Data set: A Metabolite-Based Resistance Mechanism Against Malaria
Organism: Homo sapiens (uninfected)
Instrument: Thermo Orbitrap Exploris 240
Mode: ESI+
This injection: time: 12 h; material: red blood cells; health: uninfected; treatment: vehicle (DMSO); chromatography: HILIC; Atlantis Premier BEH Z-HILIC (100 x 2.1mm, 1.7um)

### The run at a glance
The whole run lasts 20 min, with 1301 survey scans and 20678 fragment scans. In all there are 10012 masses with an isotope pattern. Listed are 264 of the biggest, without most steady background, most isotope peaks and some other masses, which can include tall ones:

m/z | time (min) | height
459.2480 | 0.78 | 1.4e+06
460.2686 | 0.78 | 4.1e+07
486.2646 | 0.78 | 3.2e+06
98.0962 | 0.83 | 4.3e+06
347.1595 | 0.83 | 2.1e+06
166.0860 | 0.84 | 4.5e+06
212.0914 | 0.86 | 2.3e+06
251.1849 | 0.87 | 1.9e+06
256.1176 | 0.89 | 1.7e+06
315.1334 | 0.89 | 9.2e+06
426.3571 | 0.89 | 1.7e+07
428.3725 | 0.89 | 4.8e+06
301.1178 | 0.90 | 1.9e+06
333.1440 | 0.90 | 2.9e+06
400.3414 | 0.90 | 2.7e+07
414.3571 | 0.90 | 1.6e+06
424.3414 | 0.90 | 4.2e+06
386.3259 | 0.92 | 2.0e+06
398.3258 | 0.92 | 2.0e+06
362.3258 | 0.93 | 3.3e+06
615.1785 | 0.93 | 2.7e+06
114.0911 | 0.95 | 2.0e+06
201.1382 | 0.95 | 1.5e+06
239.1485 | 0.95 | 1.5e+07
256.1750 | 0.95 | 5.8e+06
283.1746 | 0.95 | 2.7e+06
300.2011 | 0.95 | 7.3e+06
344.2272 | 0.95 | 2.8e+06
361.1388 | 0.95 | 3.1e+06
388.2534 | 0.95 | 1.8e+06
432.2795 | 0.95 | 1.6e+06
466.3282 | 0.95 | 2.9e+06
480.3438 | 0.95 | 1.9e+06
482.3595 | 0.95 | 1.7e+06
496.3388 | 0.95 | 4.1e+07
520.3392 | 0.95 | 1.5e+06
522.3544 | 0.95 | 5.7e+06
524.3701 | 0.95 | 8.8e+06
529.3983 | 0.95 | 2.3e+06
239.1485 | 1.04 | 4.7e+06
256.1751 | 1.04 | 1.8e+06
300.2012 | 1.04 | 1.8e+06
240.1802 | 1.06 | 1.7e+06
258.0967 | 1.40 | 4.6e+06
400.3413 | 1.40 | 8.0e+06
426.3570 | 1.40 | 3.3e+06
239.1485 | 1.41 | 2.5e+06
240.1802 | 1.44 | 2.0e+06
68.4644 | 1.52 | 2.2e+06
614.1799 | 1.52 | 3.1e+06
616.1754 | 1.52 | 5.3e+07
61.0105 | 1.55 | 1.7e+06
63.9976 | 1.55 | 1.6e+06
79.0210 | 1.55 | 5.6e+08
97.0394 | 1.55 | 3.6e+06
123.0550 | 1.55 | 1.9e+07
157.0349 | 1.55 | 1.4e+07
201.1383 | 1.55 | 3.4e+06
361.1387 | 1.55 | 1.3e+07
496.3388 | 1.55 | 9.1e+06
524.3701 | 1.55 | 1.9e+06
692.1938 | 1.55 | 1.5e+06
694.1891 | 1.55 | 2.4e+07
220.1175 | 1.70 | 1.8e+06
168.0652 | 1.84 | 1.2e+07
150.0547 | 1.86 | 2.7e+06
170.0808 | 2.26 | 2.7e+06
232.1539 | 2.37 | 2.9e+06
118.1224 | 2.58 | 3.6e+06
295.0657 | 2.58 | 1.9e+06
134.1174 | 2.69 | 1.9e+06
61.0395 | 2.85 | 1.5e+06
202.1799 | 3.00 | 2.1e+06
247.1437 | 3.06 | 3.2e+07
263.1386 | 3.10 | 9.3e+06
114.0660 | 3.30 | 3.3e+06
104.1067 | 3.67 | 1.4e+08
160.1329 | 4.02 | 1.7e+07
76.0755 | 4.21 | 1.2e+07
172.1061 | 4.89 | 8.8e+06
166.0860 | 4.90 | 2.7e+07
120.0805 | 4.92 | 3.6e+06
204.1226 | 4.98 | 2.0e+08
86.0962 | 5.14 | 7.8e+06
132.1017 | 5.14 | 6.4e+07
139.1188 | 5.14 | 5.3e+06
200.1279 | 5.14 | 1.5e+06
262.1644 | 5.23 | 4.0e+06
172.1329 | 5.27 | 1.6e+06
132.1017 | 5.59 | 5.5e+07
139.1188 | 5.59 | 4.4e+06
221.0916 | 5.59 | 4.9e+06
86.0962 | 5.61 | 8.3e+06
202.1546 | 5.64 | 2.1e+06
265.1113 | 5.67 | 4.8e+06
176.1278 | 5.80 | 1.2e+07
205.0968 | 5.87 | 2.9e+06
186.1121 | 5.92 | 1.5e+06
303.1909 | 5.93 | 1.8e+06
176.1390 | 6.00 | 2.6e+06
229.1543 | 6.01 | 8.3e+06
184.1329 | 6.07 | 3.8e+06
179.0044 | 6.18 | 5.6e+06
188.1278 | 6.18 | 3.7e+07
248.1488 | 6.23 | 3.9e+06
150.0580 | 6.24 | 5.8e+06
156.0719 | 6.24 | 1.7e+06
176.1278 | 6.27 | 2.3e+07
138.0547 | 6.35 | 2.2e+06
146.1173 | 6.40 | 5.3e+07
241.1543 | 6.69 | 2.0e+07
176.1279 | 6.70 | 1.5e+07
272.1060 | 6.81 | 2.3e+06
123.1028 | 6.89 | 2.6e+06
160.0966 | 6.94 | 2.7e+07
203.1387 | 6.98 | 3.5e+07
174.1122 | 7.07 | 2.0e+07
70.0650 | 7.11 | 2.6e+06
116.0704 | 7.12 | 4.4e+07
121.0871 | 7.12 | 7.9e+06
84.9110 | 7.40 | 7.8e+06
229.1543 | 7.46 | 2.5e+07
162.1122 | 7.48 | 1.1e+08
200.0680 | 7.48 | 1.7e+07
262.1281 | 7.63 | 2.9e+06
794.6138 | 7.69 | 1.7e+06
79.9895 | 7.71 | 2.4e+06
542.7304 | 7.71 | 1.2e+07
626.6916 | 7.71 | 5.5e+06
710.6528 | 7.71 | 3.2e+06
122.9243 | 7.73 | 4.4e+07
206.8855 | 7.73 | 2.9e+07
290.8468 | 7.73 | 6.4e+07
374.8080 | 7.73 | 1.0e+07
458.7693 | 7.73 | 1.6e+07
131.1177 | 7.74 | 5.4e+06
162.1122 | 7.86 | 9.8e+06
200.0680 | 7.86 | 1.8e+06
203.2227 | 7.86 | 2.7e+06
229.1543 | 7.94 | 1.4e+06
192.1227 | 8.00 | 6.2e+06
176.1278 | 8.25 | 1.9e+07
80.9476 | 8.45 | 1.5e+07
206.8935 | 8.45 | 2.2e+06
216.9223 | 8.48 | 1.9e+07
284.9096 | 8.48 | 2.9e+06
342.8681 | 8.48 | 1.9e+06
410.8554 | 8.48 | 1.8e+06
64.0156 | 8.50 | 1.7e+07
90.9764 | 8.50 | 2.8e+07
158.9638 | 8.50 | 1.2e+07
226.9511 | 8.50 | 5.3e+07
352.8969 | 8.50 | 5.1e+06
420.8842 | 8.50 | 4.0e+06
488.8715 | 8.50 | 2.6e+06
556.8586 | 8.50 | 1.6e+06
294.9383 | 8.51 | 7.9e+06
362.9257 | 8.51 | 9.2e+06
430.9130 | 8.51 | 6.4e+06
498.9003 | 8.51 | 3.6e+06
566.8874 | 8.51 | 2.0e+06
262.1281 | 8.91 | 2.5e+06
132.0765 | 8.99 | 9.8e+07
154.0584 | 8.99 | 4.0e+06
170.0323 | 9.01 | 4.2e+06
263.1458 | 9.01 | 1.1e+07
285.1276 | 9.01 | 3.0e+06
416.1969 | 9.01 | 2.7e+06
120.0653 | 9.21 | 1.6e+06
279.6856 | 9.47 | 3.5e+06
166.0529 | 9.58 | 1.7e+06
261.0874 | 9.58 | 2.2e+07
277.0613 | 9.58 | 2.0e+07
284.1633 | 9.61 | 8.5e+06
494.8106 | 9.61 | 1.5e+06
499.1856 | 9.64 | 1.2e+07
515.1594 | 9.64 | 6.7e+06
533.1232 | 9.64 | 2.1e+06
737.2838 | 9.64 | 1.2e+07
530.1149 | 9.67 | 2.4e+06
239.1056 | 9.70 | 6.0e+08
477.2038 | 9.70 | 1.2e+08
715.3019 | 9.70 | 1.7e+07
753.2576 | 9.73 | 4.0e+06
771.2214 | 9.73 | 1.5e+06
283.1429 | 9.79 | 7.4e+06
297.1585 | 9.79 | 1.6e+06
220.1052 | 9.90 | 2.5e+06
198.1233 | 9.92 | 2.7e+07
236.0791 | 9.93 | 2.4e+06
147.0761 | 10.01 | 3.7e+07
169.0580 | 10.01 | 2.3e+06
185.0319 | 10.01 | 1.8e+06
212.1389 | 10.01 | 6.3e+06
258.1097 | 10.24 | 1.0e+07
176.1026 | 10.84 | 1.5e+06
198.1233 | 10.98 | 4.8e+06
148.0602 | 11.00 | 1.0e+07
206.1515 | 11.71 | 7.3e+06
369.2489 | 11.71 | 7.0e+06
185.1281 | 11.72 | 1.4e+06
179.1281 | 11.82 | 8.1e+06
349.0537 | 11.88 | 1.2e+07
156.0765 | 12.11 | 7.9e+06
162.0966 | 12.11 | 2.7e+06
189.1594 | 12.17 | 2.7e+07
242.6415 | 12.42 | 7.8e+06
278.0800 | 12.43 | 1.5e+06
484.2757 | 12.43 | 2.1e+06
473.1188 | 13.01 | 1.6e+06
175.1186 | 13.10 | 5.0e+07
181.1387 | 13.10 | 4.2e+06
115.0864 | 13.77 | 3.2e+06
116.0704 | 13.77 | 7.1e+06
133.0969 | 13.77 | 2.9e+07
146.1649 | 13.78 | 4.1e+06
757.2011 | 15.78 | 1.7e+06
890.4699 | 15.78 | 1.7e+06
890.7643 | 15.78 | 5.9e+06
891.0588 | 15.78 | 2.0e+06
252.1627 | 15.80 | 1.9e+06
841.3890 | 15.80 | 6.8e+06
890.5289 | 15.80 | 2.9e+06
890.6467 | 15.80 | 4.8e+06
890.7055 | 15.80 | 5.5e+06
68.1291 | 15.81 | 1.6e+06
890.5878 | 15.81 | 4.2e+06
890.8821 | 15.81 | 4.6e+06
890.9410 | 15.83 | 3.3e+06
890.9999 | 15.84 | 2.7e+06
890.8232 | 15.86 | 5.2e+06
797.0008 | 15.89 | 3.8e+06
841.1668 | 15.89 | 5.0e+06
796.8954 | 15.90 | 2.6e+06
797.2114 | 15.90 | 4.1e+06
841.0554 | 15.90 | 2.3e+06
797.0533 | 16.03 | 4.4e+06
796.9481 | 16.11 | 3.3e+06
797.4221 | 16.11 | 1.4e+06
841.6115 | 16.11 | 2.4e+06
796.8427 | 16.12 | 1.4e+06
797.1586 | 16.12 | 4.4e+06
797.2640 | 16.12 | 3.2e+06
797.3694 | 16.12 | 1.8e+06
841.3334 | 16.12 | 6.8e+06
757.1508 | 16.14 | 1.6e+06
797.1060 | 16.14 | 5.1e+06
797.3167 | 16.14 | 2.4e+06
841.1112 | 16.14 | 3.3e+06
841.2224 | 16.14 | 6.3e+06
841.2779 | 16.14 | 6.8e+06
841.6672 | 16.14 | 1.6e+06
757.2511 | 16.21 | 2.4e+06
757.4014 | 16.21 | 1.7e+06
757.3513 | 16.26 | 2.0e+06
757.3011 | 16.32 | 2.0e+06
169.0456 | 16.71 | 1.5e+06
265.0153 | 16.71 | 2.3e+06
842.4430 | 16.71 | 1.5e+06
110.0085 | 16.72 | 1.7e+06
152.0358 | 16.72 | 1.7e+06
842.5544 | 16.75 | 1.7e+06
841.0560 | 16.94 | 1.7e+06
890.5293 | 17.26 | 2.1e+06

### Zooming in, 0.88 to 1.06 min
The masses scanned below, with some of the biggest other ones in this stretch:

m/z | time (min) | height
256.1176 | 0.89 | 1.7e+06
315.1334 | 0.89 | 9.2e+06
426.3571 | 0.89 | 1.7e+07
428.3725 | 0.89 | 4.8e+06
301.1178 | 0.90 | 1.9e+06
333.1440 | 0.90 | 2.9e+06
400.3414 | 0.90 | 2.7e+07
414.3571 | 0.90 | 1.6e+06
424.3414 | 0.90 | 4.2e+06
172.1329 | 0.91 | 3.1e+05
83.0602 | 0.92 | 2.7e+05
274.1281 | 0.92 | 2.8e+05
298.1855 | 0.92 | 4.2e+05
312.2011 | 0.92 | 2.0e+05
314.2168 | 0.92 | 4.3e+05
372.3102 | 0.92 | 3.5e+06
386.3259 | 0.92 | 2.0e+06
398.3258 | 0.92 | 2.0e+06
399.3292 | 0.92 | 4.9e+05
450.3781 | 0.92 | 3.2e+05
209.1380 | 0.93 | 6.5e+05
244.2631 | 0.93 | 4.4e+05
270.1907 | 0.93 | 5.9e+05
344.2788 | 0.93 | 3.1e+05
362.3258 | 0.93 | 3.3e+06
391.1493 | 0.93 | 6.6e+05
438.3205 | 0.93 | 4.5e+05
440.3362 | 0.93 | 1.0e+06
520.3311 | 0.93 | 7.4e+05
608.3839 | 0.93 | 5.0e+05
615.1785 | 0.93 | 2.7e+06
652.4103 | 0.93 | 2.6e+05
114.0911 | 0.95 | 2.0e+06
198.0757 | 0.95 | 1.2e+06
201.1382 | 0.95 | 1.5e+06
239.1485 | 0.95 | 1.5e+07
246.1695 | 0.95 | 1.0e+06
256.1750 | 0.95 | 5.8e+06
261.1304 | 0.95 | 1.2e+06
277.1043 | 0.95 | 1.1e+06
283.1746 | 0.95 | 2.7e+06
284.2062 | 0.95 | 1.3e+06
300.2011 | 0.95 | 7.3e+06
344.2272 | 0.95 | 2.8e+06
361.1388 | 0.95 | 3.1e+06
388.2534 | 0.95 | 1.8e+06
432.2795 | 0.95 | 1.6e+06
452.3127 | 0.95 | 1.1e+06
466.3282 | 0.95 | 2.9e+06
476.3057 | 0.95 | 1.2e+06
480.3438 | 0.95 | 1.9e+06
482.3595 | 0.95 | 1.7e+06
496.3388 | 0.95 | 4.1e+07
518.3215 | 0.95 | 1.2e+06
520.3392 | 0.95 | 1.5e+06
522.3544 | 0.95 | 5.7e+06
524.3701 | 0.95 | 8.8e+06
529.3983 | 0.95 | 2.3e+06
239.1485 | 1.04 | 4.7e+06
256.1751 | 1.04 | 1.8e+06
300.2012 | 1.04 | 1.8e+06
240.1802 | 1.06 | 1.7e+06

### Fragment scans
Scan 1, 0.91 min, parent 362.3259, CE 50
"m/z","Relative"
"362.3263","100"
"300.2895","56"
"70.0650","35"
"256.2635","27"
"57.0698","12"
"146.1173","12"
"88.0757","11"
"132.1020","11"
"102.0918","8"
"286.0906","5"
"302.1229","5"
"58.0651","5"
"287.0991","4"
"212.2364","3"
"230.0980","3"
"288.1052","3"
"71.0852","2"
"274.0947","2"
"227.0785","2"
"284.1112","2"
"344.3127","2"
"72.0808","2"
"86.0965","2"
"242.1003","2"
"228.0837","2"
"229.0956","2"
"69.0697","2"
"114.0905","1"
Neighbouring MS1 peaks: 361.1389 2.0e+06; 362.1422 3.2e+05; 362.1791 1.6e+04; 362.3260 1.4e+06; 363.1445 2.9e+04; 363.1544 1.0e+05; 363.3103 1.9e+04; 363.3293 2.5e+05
Tentatively CCCCCCCCCCCCN(CCOCCO)CCOCCO or a related isomer (C20H43NO4, [M+H]+). Class: Organonitrogen compounds.
Fragment ions:
57.0698: C4H9+
58.0651: C3H8N+
70.0650: C4H8N+
71.0852: C5H11+
88.0757: C4H10NO+
102.0918: C5H12NO+
132.1020: C6H14NO2+
146.1173: C7H16NO2+
212.2364: C14H30N+ loss of C6H14O4
256.2635: C16H34NO+ loss of C4H10O3
300.2895: C18H38NO2+ loss of C2H6O2
362.3263: C20H44NO4+ precursor

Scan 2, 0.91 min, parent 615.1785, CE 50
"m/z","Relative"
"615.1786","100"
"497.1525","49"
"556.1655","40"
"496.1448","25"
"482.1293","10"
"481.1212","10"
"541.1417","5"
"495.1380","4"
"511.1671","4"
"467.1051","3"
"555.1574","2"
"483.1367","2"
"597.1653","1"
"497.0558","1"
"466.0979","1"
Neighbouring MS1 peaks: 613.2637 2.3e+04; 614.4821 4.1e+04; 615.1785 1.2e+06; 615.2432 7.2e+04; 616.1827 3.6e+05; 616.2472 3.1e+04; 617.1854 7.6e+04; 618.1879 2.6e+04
Candidate ion formulas, none certain: C27H32N2NaO13+ 0.64; C33H31N2O8S+ 0.09. The first would be C27H32N2O13 as [M+Na]+. If C27H32N2NaO13+: peaks explained: 541.1417 C24H26N2NaO11+, 511.1671 C24H28N2NaO9+, 497.1525 C23H26N2NaO9+, 496.1448 C22H26NO12+, 482.1293 C21H24NO12+, 481.1212 C22H22N2NaO9+, 467.1051 C21H20N2NaO9+.

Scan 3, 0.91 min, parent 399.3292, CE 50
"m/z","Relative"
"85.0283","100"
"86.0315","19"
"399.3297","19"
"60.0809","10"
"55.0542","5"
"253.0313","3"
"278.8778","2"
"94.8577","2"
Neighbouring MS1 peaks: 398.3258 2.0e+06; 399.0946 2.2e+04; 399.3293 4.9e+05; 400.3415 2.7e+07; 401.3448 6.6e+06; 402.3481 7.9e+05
The ion is C23H44NO4+. The selected precursor is its M+1 isotope peak.

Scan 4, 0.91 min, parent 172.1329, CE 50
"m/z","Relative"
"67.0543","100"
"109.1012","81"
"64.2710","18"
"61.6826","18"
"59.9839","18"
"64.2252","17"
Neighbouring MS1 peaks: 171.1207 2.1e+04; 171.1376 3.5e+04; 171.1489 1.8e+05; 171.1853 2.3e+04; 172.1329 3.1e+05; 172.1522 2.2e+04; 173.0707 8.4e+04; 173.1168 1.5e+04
The ion is C9H18NO2+.
Fragment ions:
67.0543: C5H7+ loss of C4H11NO2
109.1012: C8H13+ loss of CH5NO2

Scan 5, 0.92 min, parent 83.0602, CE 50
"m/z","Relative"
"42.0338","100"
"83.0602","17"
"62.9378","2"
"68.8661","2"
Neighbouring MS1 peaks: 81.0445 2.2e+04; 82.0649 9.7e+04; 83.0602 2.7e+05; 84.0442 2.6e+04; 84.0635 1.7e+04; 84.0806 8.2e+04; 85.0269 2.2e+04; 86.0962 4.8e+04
The ion is C4H7N2+. This scan alone may not settle the call.
Fragment ions:
42.0338: C2H4N+ loss of C2H3N
83.0602: C4H7N2+ precursor

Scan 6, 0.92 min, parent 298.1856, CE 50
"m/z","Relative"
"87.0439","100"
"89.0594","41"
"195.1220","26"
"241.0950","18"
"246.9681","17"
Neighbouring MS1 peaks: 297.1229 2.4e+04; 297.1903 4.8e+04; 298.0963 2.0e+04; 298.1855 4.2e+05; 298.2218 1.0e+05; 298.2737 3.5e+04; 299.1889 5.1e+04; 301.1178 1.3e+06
C12H28NO7+; most likely C12H24O7 as [M+NH4]+. No structure assigned. This scan alone may not settle the call.
Possible structures for C12H24O7 [M+NH4]+ (probability):
O=CCOCCOCCOCCOCCOCCO 17%
1,4,7,10,13,16-hexaoxacyclooctadecan-2-ol, OC1COCCOCCOCCOCCOCCO1 6%
other 77%
Fragment ions:
87.0439: C4H7O2+
89.0594: C4H9O2+
195.1220: C8H19O5+ loss of C4H9NO2

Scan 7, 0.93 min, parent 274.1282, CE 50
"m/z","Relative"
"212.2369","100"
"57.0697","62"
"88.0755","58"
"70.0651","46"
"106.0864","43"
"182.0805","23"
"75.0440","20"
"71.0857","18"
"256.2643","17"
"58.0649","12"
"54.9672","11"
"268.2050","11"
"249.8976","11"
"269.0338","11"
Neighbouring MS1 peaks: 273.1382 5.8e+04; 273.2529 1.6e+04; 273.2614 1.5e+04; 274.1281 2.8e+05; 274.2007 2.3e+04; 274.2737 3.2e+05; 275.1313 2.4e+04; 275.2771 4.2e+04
Best ion formula, uncertain: C12H20NO6+. The spectrum may be mixed.
Fragment ions:
57.0697: C4H9+
58.0649: C3H8N+
70.0651: C4H8N+
71.0857: C5H11+
75.0440: C3H7O2+ loss of C9H13NO4
88.0755: C4H10NO+ loss of C8H10O5
106.0864: C4H12NO2+ loss of C8H8O4
182.0805: C9H12NO3+ loss of C3H8O3

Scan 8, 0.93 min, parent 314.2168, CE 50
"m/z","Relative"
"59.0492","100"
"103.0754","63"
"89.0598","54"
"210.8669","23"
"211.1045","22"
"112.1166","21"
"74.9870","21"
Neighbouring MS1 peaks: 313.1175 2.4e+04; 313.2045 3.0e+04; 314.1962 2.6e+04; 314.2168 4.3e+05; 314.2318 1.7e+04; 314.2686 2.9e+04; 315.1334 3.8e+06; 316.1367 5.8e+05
The ion is C13H32NO7+.
Fragment ions:
59.0492: C3H7O+
89.0598: C4H9O2+
103.0754: C5H11O2+

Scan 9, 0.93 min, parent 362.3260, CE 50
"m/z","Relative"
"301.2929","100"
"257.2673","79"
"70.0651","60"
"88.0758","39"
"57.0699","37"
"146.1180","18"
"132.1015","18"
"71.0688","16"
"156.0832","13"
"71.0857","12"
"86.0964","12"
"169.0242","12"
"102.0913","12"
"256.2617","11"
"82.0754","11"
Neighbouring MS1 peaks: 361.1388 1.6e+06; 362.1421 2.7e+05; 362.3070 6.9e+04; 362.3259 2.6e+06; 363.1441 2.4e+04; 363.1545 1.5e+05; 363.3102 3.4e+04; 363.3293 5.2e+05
C20H44NO4+; most likely C20H44NO4 as [M]+. No structure assigned.

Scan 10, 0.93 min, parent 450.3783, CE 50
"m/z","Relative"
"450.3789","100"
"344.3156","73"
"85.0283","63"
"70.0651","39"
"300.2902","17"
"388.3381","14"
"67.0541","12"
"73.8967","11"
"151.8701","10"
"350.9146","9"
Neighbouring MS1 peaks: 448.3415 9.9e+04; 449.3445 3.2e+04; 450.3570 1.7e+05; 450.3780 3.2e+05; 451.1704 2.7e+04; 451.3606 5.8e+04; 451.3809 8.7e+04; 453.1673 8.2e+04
Best ion formula, uncertain: C24H52NO6+.
Fragment ions:
67.0541: C5H7+
70.0651: C4H8N+
85.0283: C4H5O2+
300.2902: C18H38NO2+ loss of C6H14O4
344.3156: C20H42NO3+ loss of C4H10O3
450.3789: C24H52NO6+ precursor

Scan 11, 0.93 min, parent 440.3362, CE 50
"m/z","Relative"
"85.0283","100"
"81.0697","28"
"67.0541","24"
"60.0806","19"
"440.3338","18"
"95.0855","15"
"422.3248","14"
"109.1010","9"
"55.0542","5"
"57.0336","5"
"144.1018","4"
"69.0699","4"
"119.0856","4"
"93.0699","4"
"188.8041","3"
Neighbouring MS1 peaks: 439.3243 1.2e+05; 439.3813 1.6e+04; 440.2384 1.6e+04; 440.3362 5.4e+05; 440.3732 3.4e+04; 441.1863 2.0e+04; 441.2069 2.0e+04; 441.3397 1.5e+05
Fragments are those of a acylcarnitine. Mass fits CAR 18:2;O, C25H45NO5, as [M+H]+.
Fragment ions:
55.0542: C4H7+
57.0336: C3H5O+
60.0806: C3H10N+
67.0541: C5H7+
69.0699: C5H9+
81.0697: C6H9+
85.0283: C4H5O2+
95.0855: C7H11+
109.1010: C8H13+
119.0856: C9H11+
144.1018: C7H14NO2+
422.3248: C25H44NO4+ loss of H2O
440.3338: C25H46NO5+ precursor

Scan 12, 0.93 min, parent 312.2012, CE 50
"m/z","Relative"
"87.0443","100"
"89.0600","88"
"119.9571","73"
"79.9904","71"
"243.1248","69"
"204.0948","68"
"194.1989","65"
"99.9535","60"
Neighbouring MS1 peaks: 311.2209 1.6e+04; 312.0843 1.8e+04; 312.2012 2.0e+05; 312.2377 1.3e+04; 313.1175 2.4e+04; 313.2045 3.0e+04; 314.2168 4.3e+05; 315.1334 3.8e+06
Best ion formula, uncertain: C13H30NO7+. This scan alone may not settle the call. Some main peaks are unassigned, so the spectrum may be mixed.

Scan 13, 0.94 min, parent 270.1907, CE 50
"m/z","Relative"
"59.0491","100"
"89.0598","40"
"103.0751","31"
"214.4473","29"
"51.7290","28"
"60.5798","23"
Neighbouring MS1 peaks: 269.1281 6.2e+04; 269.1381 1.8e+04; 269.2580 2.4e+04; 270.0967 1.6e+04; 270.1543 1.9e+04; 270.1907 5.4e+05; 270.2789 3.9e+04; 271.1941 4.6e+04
C11H24O6, seen as [M+NH4]+; assigned to 2,5,8,11,14-Pentaoxahexadecan-16-ol, COCCOCCOCCOCCOCCO. Class: Organooxygen compounds.
Possible structures for C11H24O6 [M+NH4]+ (probability):
2,5,8,11,14-Pentaoxahexadecan-16-ol, COCCOCCOCCOCCOCCO 91%
other 9%
Fragment ions:
59.0491: C3H7O+
89.0598: C4H9O2+
103.0751: C5H11O2+ (piece *CCOCCOC)

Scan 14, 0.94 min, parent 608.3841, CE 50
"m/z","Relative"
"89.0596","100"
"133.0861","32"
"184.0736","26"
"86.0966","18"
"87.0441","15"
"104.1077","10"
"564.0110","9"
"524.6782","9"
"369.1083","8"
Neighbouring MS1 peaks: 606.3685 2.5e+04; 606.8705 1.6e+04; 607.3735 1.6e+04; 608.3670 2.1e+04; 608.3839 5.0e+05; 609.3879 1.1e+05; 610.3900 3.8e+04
Tentatively HO-PEG13-OH, OCCOCCOCCOCCOCCOCCOCCOCCOCCOCCOCCOCCOCCO or a related isomer (C26H54O14, [M+NH4]+).
Possible structures for C26H54O14 [M+NH4]+ (probability):
HO-PEG13-OH, OCCOCCOCCOCCOCCOCCOCCOCCOCCOCCOCCOCCOCCO 40%
other 60%
Fragment ions:
87.0441: C4H7O2+
89.0596: C4H9O2+
133.0861: C6H13O3+

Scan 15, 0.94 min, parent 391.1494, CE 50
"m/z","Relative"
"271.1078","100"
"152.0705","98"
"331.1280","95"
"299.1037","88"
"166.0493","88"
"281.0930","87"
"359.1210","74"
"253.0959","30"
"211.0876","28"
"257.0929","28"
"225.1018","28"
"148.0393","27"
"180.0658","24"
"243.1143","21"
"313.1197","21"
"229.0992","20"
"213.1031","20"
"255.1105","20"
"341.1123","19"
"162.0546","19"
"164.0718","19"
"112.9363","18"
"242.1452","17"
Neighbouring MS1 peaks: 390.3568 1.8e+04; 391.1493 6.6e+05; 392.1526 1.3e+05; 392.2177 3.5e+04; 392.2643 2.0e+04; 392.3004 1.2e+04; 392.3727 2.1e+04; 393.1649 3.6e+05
C19H23N2O7+; most likely C19H22N2O7 as [M+H]+. No structure assigned.
Fragment ions:
148.0393: C8H6NO2+
152.0705: C8H10NO2+
162.0546: C9H8NO2+
166.0493: C8H8NO3+
180.0658: C9H10NO3+
225.1018: C14H13N2O+ loss of C5H10O6
253.0959: C15H13N2O2+ loss of C4H10O5
255.1105: C12H17NO5+•
271.1078: C15H15N2O3+ loss of C4H8O4
331.1280: C17H19N2O5+ loss of C2H4O2
341.1123: C18H17N2O5+

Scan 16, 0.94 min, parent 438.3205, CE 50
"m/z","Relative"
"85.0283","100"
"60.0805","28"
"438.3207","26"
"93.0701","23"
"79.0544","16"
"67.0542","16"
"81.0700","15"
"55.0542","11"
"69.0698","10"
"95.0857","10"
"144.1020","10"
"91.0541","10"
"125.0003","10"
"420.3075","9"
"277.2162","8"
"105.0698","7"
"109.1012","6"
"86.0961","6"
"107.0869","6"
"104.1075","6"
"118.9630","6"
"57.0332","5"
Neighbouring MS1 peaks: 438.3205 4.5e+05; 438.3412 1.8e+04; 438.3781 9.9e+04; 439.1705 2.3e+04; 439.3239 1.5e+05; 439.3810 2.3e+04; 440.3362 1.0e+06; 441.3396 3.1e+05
Lipid: CAR 18:3;O (C25H43NO5, [M+H]+).
Fragment ions:
55.0542: C4H7+
57.0332: C3H5O+
60.0805: C3H10N+
67.0542: C5H7+
69.0698: C5H9+
79.0544: C6H7+
81.0700: C6H9+
85.0283: C4H5O2+
86.0961: C5H12N+
91.0541: C7H7+
93.0701: C7H9+
95.0857: C7H11+
104.1075: C5H14NO+
105.0698: C8H9+
109.1012: C8H13+
144.1020: C7H14NO2+
277.2162: C18H29O2+ loss of C7H15NO3
438.3207: C25H44NO5+ precursor

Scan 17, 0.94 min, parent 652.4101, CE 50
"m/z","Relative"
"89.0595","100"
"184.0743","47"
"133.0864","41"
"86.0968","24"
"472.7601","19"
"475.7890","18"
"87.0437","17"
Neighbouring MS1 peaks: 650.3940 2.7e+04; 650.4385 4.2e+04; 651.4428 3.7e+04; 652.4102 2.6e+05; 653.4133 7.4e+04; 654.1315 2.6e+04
By mass alone: 89.0595 C4H9O2+, 87.0437 C4H7O2+, 86.0968 C5H12N+.

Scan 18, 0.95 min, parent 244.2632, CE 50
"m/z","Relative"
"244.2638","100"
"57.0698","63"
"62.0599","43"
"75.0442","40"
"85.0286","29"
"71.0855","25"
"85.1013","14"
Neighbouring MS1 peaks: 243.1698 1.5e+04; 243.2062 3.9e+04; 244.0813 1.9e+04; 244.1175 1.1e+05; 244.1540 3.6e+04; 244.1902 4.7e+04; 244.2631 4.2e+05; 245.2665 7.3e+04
C15H34NO+; most likely C15H33NO as [M+H]+. No structure assigned.
Possible structures for C15H33NO [M+H]+ (probability):
2-(tridecan-2-ylamino)ethanol, CCCCCCCCCCCC(C)NCCO 15%
other 85%
Fragment ions:
57.0698: C4H9+ loss of C11H25NO
62.0599: C2H8NO+ loss of C13H26
71.0855: C5H11+ loss of C10H23NO
85.1013: C6H13+ loss of C9H21NO
244.2638: C15H34NO+ precursor

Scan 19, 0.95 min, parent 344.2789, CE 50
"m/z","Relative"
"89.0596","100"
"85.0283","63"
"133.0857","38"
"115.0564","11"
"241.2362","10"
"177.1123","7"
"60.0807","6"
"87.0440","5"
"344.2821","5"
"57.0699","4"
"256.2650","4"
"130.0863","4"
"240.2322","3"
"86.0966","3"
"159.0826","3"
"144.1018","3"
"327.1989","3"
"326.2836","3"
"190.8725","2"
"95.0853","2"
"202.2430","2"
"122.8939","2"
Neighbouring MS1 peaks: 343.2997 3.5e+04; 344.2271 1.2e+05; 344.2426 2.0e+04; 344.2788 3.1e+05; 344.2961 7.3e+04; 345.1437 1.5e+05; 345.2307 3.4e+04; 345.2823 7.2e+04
The ion is C19H38NO4+. Class: Fatty Acyls.
Fragment ions:
57.0699: C4H9+
60.0807: C3H10N+
85.0283: C4H5O2+
87.0440: C4H7O2+
344.2821: C19H38NO4+ precursor

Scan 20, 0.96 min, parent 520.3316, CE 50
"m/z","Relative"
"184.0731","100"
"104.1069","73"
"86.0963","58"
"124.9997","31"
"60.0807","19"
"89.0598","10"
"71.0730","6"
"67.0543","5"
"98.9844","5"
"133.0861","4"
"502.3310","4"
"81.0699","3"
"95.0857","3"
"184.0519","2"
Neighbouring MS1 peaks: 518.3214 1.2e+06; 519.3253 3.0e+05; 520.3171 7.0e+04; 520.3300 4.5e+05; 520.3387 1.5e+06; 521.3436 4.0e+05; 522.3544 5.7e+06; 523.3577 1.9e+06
By mass alone: 104.1069 C5H14NO+, 89.0598 C4H9O2+, 86.0963 C5H12N+, 60.0807 C3H10N+. The spectrum may be mixed.

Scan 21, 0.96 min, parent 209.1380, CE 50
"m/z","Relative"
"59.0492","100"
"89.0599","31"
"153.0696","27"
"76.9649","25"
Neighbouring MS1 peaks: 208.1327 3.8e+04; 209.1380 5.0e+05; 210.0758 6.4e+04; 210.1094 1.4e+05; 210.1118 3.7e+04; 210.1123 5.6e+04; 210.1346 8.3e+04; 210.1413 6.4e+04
Likely COCCOCCOCCOCCO (C9H20O5, [M+H]+). Class: Organooxygen compounds.
Possible structures for C9H20O5 [M+H]+ (probability):
COCCOCCOCCOCCO 75%
other 25%
Fragment ions:
59.0492: C3H7O+ loss of C6H14O4
89.0599: C4H9O2+ loss of C5H12O3

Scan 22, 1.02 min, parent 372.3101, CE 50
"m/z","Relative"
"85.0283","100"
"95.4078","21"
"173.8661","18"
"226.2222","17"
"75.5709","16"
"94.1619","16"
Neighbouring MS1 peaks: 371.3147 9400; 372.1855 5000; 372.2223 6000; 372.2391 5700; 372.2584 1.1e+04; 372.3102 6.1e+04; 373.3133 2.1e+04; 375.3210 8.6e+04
Best ion formula, uncertain: C21H42NO4+.
Fragment ions:
85.0283: C4H5O2+

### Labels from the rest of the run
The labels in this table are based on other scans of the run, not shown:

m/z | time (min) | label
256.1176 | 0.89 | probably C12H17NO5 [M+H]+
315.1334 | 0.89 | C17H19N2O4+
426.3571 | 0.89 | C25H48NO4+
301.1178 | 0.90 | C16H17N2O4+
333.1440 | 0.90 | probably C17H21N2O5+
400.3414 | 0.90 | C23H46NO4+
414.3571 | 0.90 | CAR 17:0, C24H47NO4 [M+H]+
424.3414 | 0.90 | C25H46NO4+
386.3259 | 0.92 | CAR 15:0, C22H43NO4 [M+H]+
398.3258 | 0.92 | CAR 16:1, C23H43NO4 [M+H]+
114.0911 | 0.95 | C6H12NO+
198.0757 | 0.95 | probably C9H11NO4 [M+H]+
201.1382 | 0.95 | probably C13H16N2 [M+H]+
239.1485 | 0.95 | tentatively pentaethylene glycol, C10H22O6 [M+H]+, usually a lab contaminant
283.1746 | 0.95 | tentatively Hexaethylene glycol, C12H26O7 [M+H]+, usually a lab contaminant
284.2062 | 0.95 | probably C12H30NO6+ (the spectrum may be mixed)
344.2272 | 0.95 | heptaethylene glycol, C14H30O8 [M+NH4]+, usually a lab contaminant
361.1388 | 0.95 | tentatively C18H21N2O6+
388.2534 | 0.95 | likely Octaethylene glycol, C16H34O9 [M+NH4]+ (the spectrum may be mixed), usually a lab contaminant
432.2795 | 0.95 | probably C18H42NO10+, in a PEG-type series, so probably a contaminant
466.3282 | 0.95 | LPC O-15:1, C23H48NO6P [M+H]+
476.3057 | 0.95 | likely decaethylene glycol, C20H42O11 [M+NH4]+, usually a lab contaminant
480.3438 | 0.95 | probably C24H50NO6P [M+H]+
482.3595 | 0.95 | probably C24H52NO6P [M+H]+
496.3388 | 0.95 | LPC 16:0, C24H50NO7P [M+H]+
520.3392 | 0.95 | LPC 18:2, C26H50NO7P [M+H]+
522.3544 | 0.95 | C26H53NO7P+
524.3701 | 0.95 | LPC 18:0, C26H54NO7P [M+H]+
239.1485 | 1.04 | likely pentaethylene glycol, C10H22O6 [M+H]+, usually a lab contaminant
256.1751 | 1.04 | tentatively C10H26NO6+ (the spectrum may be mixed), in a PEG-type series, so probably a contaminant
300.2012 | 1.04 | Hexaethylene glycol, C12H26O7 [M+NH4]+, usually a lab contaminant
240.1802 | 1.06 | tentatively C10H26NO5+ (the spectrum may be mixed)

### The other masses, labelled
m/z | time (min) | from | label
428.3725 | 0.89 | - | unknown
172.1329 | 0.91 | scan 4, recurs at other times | C9H18NO2+ (perhaps background, or a peak's tail)
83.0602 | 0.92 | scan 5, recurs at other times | probably C4H7N2+ (perhaps background, or a peak's tail)
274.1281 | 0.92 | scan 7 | tentatively C12H20NO6+ (the spectrum may be mixed)
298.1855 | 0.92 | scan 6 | probably C12H24O7 [M+NH4]+
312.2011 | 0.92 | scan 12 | tentatively C13H30NO7+ (the spectrum may be mixed)
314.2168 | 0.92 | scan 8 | C13H32NO7+
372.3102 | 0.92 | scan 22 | tentatively C21H42NO4+
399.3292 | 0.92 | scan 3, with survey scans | probably an isotope peak of 398.3258
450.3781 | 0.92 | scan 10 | tentatively C24H52NO6+
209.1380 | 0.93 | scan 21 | likely COCCOCCOCCOCCO, C9H20O5 [M+H]+, usually a lab contaminant
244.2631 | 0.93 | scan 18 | probably C15H33NO [M+H]+
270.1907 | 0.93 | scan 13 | 2,5,8,11,14-Pentaoxahexadecan-16-ol, C11H24O6 [M+NH4]+, usually a lab contaminant
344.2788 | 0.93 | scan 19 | C19H38NO4+
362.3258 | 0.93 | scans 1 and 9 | tentatively CCCCCCCCCCCCN(CCOCCO)CCOCCO or an isomer, C20H43NO4 [M+H]+, usually a lab contaminant
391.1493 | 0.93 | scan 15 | probably C19H22N2O7 [M+H]+
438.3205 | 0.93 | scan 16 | CAR 18:3;O, C25H43NO5 [M+H]+
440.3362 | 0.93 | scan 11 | CAR 18:2;O, C25H45NO5 [M+H]+
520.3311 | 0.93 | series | likely a PEG-type polymer or detergent, one of a series with steps of C2H4O
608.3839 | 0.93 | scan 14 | tentatively HO-PEG13-OH or an isomer, C26H54O14 [M+NH4]+, usually a lab contaminant
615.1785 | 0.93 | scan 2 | unknown
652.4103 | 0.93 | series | likely a PEG-type polymer or detergent, one of a series with steps of C2H4O
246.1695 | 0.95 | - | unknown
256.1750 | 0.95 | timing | probably [M+NH4]+ of the molecule that gives 239.1485 (tentatively pentaethylene glycol), usually a lab contaminant
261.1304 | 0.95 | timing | probably [M+Na]+ of the molecule that gives 239.1485 (tentatively pentaethylene glycol), usually a lab contaminant
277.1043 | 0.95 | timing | probably [M+K]+ of the molecule that gives 239.1485 (tentatively pentaethylene glycol), usually a lab contaminant
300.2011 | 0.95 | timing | probably [M+NH4]+ of the molecule that gives 283.1746 (tentatively Hexaethylene glycol), usually a lab contaminant
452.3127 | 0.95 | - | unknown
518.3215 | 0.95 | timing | probably [M+Na]+ of the molecule that gives 496.3388 (LPC 16:0)
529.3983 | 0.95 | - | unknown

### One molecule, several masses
- At 0.95 min, 2 masses probably come from one molecule, LPC 16:0 (C24H50NO7P): 496.3388 [M+H]+ and 518.3215 [M+Na]+.
- At 0.95 min, 4 masses probably come from one molecule, tentatively pentaethylene glycol (C10H22O6), usually a lab contaminant: 239.1485 [M+H]+, 261.1304 [M+Na]+, 256.1750 [M+NH4]+ and 277.1043 [M+K]+.
- At 0.95 min, 2 masses probably come from one molecule, tentatively Hexaethylene glycol (C12H26O7), usually a lab contaminant: 283.1746 [M+H]+ and 300.2011 [M+NH4]+.